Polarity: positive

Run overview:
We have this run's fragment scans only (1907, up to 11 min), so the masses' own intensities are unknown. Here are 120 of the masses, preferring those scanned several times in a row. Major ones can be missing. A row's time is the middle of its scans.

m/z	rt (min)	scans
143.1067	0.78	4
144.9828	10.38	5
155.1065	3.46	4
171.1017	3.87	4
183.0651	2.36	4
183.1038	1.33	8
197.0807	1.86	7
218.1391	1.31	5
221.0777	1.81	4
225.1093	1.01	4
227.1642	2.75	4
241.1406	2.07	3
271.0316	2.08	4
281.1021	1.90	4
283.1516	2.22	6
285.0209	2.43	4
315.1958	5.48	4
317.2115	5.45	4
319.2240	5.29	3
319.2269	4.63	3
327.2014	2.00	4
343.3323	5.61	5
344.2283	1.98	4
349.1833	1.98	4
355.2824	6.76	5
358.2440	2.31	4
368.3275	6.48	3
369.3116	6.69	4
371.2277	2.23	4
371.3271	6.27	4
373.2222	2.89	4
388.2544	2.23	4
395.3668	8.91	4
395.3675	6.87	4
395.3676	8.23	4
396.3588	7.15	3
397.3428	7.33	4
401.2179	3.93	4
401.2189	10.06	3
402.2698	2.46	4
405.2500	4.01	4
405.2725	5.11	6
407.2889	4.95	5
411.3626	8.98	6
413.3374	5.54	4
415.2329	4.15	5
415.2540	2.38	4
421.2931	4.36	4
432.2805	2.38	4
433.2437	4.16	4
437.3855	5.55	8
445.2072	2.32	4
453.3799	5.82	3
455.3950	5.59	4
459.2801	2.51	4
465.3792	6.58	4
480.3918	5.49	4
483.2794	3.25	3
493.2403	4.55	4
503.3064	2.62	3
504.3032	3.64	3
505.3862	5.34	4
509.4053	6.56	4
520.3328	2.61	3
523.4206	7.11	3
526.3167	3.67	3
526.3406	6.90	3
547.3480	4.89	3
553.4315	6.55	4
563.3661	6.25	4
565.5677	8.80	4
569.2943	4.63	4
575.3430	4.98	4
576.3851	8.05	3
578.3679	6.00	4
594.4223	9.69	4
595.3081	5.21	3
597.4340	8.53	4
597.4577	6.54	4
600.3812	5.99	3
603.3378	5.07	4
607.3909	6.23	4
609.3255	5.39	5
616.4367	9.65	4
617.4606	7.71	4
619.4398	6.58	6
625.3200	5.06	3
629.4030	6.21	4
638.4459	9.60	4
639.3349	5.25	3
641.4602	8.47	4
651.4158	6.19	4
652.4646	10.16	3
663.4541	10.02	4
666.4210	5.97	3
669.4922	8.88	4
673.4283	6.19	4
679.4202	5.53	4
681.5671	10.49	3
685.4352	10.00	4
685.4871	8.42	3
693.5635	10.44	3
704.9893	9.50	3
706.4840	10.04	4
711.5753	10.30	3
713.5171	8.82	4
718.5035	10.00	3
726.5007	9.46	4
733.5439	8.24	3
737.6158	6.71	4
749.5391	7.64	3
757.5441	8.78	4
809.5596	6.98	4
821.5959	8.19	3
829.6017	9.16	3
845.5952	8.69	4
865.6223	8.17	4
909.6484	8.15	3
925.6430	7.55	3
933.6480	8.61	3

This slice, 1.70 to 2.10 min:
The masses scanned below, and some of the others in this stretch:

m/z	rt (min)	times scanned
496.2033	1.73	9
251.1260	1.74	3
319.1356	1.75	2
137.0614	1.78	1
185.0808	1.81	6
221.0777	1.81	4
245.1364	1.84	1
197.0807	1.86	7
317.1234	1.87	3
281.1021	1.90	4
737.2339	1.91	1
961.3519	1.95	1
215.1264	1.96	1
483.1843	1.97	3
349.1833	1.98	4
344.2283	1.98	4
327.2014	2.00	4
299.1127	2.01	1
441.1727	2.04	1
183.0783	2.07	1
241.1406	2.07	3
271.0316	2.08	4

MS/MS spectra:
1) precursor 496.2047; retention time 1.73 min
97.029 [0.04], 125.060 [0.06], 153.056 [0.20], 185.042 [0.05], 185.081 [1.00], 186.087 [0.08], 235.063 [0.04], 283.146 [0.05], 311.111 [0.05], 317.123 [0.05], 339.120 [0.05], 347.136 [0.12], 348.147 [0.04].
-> Ion C20H34NO13+, likely [M+NH4]+ of C20H30O13; structure open. This scan alone may not settle the call.
Peaks: 97.029 C5H5O2+; 125.060 C7H9O2+; 185.081 C9H13O4+; 317.123 C14H21O8+; 347.136 C18H21NO6+•

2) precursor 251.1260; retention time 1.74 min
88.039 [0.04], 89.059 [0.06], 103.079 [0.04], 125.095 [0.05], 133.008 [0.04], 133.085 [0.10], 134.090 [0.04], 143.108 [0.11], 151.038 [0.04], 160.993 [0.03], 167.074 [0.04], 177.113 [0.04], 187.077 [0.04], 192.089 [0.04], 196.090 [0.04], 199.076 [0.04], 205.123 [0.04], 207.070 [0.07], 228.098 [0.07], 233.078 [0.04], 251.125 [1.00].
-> Best ion formula, uncertain: C12H20NaO4+. This scan alone may not settle the call.

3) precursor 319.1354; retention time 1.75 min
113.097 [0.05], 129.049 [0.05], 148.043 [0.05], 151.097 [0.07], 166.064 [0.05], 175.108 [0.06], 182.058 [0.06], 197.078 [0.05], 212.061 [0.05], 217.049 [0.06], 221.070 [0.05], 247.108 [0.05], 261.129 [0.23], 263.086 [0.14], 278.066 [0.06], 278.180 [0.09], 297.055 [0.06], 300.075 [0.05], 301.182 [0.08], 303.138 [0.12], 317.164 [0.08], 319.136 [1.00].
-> Best ion formula, uncertain: C12H24NaO8+. This scan alone may not settle the call.

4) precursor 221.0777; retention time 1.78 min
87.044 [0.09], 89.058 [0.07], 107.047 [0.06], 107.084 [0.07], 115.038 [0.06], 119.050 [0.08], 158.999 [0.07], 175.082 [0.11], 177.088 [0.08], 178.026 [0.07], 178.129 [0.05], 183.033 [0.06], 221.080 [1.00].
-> Best ion formula, uncertain: C10H14NaO4+. This scan alone may not settle the call.

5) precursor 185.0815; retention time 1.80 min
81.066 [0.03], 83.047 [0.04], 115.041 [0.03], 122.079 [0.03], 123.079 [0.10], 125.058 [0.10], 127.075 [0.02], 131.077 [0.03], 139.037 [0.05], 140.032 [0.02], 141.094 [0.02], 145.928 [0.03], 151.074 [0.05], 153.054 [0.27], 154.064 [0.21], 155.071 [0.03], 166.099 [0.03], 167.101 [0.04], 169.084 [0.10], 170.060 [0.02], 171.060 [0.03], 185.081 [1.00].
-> Ion formula C9H13O4+; adduct and structure open. This scan alone may not settle the call.

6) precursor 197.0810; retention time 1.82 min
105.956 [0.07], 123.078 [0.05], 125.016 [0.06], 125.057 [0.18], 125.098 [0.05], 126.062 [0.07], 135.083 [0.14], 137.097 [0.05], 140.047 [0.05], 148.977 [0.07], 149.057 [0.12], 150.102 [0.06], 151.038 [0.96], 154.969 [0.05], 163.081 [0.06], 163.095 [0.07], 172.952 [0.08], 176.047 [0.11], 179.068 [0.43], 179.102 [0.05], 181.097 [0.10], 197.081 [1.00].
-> Ion C10H13O4+, likely [M+H]+ of C10H12O4; structure open.

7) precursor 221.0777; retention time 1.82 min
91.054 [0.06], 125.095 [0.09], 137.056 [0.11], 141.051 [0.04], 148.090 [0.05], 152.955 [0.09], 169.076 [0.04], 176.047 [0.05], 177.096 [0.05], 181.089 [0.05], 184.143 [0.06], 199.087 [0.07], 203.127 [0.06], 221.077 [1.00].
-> Ion formula C10H14NaO4+; adduct and structure open. This ion alone may not settle the call.

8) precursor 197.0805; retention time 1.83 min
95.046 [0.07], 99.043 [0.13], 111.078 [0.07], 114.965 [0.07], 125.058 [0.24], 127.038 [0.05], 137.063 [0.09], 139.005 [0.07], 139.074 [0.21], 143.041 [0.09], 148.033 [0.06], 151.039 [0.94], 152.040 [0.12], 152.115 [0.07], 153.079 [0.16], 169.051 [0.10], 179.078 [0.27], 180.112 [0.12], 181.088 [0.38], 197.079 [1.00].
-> Losses from the precursor: C2H6O to 151.039. Small ions: 169.051 C9H5N4+. No confident formula. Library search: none.

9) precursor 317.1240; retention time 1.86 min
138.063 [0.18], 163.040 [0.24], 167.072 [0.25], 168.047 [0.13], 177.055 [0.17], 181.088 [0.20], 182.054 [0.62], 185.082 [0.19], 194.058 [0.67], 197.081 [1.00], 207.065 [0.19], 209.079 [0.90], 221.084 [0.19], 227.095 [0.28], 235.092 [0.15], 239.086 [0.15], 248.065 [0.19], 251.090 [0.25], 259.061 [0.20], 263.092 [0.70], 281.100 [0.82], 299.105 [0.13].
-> Best ion formula, uncertain: C14H21O8+.

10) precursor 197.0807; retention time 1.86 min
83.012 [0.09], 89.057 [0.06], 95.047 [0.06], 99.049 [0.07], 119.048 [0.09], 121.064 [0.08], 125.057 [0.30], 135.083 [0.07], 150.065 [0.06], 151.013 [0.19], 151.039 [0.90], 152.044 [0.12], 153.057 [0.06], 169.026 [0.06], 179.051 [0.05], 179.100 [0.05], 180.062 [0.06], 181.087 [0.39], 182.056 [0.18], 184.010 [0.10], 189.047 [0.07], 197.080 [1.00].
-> Ion C10H13O4+, likely [M+H]+ of C10H12O4; structure open.

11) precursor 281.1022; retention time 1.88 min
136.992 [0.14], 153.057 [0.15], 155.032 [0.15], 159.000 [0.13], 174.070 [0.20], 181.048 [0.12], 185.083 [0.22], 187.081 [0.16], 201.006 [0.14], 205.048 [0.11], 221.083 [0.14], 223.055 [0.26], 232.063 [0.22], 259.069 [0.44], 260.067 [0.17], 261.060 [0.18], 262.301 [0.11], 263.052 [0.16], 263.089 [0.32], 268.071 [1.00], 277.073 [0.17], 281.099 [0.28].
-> Best ion formula, uncertain: C14H17O6+. This scan alone may not settle the call. Much of the strong signal is not assigned to this ion.

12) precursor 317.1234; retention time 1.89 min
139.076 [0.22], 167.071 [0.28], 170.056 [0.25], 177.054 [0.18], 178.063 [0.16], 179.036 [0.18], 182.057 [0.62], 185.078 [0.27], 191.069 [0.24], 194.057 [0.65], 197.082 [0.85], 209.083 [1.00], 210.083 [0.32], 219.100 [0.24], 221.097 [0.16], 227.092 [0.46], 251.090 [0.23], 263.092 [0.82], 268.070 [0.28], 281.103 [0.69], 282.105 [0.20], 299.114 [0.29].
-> Ion formula C14H21O8+; adduct and structure open. This scan alone may not settle the call.

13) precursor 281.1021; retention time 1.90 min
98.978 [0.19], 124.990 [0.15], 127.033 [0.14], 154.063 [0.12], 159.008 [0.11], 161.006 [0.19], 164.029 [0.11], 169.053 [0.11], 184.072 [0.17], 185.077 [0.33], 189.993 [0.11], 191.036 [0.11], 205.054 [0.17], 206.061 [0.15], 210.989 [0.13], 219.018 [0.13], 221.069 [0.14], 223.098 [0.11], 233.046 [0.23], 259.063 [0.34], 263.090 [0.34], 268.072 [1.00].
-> Ion formula C14H17O6+; adduct and structure open. This scan alone may not settle the call. Much of the strong signal is not assigned to this ion.

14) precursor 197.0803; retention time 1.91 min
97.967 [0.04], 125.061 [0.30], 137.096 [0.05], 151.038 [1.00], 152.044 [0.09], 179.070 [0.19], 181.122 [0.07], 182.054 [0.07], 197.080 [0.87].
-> Ion C10H13O4+, likely [M+H]+ of C10H12O4; structure open. This scan alone may not settle the call.
Peaks: 125.061 C7H9O2+ loss of C3H4O2; 151.038 C8H7O3+ loss of C2H6O; 179.070 C10H11O3+ loss of H2O; 197.080 C10H13O4+ (precursor)
Ranked candidates for C10H12O4 [M+H]+: beta-Hydroxypropiovanillone, COc1cc(C(=O)CCO)ccc1O (0.28); Ethyl vanillate, CCOC(=O)c1ccc(O)c(OC)c1 (0.04); 2,4'-dihydroxy-3'-methoxypropiophenone, COc1cc(C(=O)C(C)O)ccc1O (0.03); not listed (0.65)

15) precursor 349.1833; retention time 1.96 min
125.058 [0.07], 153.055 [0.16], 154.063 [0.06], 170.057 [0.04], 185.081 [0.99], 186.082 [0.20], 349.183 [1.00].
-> Tentatively heptaethylene glycol, OCCOCCOCCOCCOCCOCCOCCO (C14H30O8, [M+Na]+). This ion alone may not settle the call.
Peaks: 125.058 C5H10NaO2+; 153.055 C8H9O3+; 185.081 C9H13O4+; 349.183 C14H30NaO8+ (precursor)

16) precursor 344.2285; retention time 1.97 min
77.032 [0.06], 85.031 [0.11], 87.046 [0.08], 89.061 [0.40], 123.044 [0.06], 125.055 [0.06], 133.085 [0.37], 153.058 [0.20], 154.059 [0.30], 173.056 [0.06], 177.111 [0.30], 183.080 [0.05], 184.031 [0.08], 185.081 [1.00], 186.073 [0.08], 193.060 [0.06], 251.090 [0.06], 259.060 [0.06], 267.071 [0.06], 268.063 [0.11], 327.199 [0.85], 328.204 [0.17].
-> Comes out with scan 15, and together they fit one molecule, C14H30O8, as [M+Na]+ there and [M+NH4]+ here. That would make the ion C14H34NO8+.

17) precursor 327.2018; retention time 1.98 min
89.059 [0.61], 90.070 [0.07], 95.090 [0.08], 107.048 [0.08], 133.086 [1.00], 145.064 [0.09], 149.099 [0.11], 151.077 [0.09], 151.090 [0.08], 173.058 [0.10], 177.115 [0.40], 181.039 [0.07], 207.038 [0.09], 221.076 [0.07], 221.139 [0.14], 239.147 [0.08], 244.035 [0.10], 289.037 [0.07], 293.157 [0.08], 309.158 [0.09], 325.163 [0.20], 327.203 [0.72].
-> Appears at about the same time as scan 15, and the two masses fit one molecule, C14H30O8, as [M+Na]+ there and [M+H]+ here. Likely heptaethylene glycol, OCCOCCOCCOCCOCCOCCOCCO (C14H30O8, [M+H]+). Class: Organooxygen compounds.
Peaks: 89.059 C4H9O2+; 107.048 C7H7O+; 145.064 C10H9O+; 221.139 C10H21O5+; 327.203 C14H31O8+ (precursor)
Ranked candidates for C14H30O8 [M+H]+: heptaethylene glycol, OCCOCCOCCOCCOCCOCCOCCO (0.75); not listed (0.25)

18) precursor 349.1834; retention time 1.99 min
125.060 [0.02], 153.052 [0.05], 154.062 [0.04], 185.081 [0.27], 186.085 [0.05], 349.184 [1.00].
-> Elutes with scan 17, and together they fit one molecule, C14H30O8, as [M+H]+ there and [M+Na]+ here. Tentatively heptaethylene glycol, OCCOCCOCCOCCOCCOCCOCCO (C14H30O8, [M+Na]+). This ion alone may not settle the call.
Peaks: 125.060 C7H9O2+; 154.062 C8H10O3+•; 185.081 C9H13O4+; 349.184 C14H30NaO8+ (precursor)

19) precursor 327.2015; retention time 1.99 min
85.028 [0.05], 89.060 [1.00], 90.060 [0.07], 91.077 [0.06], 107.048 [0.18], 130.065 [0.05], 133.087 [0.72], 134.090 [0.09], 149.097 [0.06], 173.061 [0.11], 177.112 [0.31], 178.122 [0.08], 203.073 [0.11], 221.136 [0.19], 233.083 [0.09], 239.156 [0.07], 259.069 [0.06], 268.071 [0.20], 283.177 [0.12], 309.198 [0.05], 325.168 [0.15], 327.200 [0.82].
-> Comes out with scan 15, and together they fit one molecule, C14H30O8, as [M+Na]+ there and [M+H]+ here. [M+H]+ of C14H30O8: heptaethylene glycol, OCCOCCOCCOCCOCCOCCOCCO.

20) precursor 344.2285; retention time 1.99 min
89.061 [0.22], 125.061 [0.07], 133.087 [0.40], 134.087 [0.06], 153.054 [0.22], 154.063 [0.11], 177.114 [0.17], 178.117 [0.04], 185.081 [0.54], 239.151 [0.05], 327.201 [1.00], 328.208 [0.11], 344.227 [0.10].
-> Appears at about the same time as scan 17, and together they fit one molecule, C14H30O8, as [M+H]+ there and [M+NH4]+ here. Tentatively heptaethylene glycol, OCCOCCOCCOCCOCCOCCOCCO (C14H30O8, [M+NH4]+). This scan alone may not settle the call.
Peaks: 125.061 C7H9O2+; 153.054 C8H9O3+; 154.063 C8H10O3+•; 185.081 C9H13O4+; 327.201 C14H31O8+ loss of NH3; 344.227 C14H34NO8+ (precursor)
Ranked candidates for C14H30O8 [M+NH4]+: heptaethylene glycol, OCCOCCOCCOCCOCCOCCOCCO (0.54); not listed (0.46)

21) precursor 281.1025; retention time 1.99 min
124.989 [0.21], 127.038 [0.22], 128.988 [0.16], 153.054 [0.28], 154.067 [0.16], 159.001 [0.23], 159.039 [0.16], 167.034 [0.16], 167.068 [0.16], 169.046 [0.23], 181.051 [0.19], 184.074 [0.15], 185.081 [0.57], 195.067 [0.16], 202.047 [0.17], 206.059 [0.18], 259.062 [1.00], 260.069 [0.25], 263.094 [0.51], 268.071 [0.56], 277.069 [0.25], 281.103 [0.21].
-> Ion formula C14H17O6+; adduct and structure open. This scan alone may not settle the call. Much of the strong signal is not assigned to this ion.

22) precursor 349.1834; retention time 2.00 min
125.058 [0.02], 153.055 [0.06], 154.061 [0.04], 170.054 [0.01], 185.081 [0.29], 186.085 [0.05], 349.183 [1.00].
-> Elutes with scan 17, and the two masses fit one molecule, C14H30O8, as [M+H]+ there and [M+Na]+ here. Tentatively heptaethylene glycol, OCCOCCOCCOCCOCCOCCOCCO (C14H30O8, [M+Na]+). This ion alone may not settle the call.
Peaks: 125.058 C5H10NaO2+; 153.055 C8H9O3+; 185.081 C9H13O4+; 349.183 C14H30NaO8+ (precursor)

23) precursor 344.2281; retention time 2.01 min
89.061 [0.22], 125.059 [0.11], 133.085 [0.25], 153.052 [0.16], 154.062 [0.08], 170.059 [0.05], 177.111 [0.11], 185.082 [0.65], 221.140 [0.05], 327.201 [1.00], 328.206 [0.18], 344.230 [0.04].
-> Comes out with scan 17, and the two masses fit one molecule, C14H30O8, as [M+H]+ there and [M+NH4]+ here. Likely heptaethylene glycol, OCCOCCOCCOCCOCCOCCOCCO (C14H30O8, [M+NH4]+). Class: Organooxygen compounds.
Peaks: 125.059 C7H9O2+; 185.082 C9H13O4+; 327.201 C14H31O8+ loss of NH3; 344.230 C14H34NO8+ (precursor)
Ranked candidates for C14H30O8 [M+NH4]+: heptaethylene glycol, OCCOCCOCCOCCOCCOCCOCCO (0.90); not listed (0.10)

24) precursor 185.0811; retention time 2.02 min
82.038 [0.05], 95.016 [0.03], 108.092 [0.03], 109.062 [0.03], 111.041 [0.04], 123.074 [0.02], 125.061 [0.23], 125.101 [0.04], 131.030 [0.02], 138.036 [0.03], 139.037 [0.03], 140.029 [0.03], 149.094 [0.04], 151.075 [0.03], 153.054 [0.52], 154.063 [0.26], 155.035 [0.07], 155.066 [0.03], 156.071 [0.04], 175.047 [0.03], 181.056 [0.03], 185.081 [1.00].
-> Ion formula C9H13O4+; adduct and structure open. This scan alone may not settle the call.

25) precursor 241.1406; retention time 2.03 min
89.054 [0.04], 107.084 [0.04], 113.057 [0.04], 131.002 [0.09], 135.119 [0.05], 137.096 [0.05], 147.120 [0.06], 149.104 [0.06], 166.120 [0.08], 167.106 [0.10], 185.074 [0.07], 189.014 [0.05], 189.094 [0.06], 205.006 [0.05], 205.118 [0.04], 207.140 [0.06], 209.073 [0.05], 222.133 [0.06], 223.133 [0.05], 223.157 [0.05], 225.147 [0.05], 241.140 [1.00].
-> Best ion formula, uncertain: C11H22NaO4+. This scan alone may not settle the call.

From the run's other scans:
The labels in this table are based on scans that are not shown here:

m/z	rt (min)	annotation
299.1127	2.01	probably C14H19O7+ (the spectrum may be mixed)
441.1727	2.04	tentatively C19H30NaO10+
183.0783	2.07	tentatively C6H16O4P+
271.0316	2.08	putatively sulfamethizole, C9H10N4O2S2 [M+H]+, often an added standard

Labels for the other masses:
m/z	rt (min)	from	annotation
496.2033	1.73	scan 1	probably C20H30O13 [M+NH4]+
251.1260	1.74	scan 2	tentatively C12H20NaO4+
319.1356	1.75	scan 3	tentatively C12H24NaO8+
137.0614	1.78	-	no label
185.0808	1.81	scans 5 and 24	probably C9H13O4+
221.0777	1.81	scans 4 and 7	tentatively C10H14NaO4+
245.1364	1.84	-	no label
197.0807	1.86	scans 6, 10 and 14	probably C10H12O4 [M+H]+
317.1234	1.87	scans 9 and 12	tentatively C14H21O8+
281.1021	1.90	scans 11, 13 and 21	tentatively C14H17O6+ (the spectrum may be mixed)
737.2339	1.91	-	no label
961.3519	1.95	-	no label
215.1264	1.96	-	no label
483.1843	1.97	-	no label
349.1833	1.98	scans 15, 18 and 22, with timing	probably [M+Na]+ of the molecule that gives 327.2014 (likely heptaethylene glycol), usually a lab contaminant
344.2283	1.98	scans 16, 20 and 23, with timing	probably [M+NH4]+ of the molecule that gives 327.2014 (likely heptaethylene glycol), usually a lab contaminant
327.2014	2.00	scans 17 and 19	likely heptaethylene glycol, C14H30O8 [M+H]+, usually a lab contaminant
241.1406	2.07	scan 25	tentatively C11H22NaO4+

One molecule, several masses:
- At 2.00 min, 3 masses probably come from one molecule, likely heptaethylene glycol (C14H30O8), usually a lab contaminant: 327.2014 [M+H]+, 349.1833 [M+Na]+ and 344.2283 [M+NH4]+.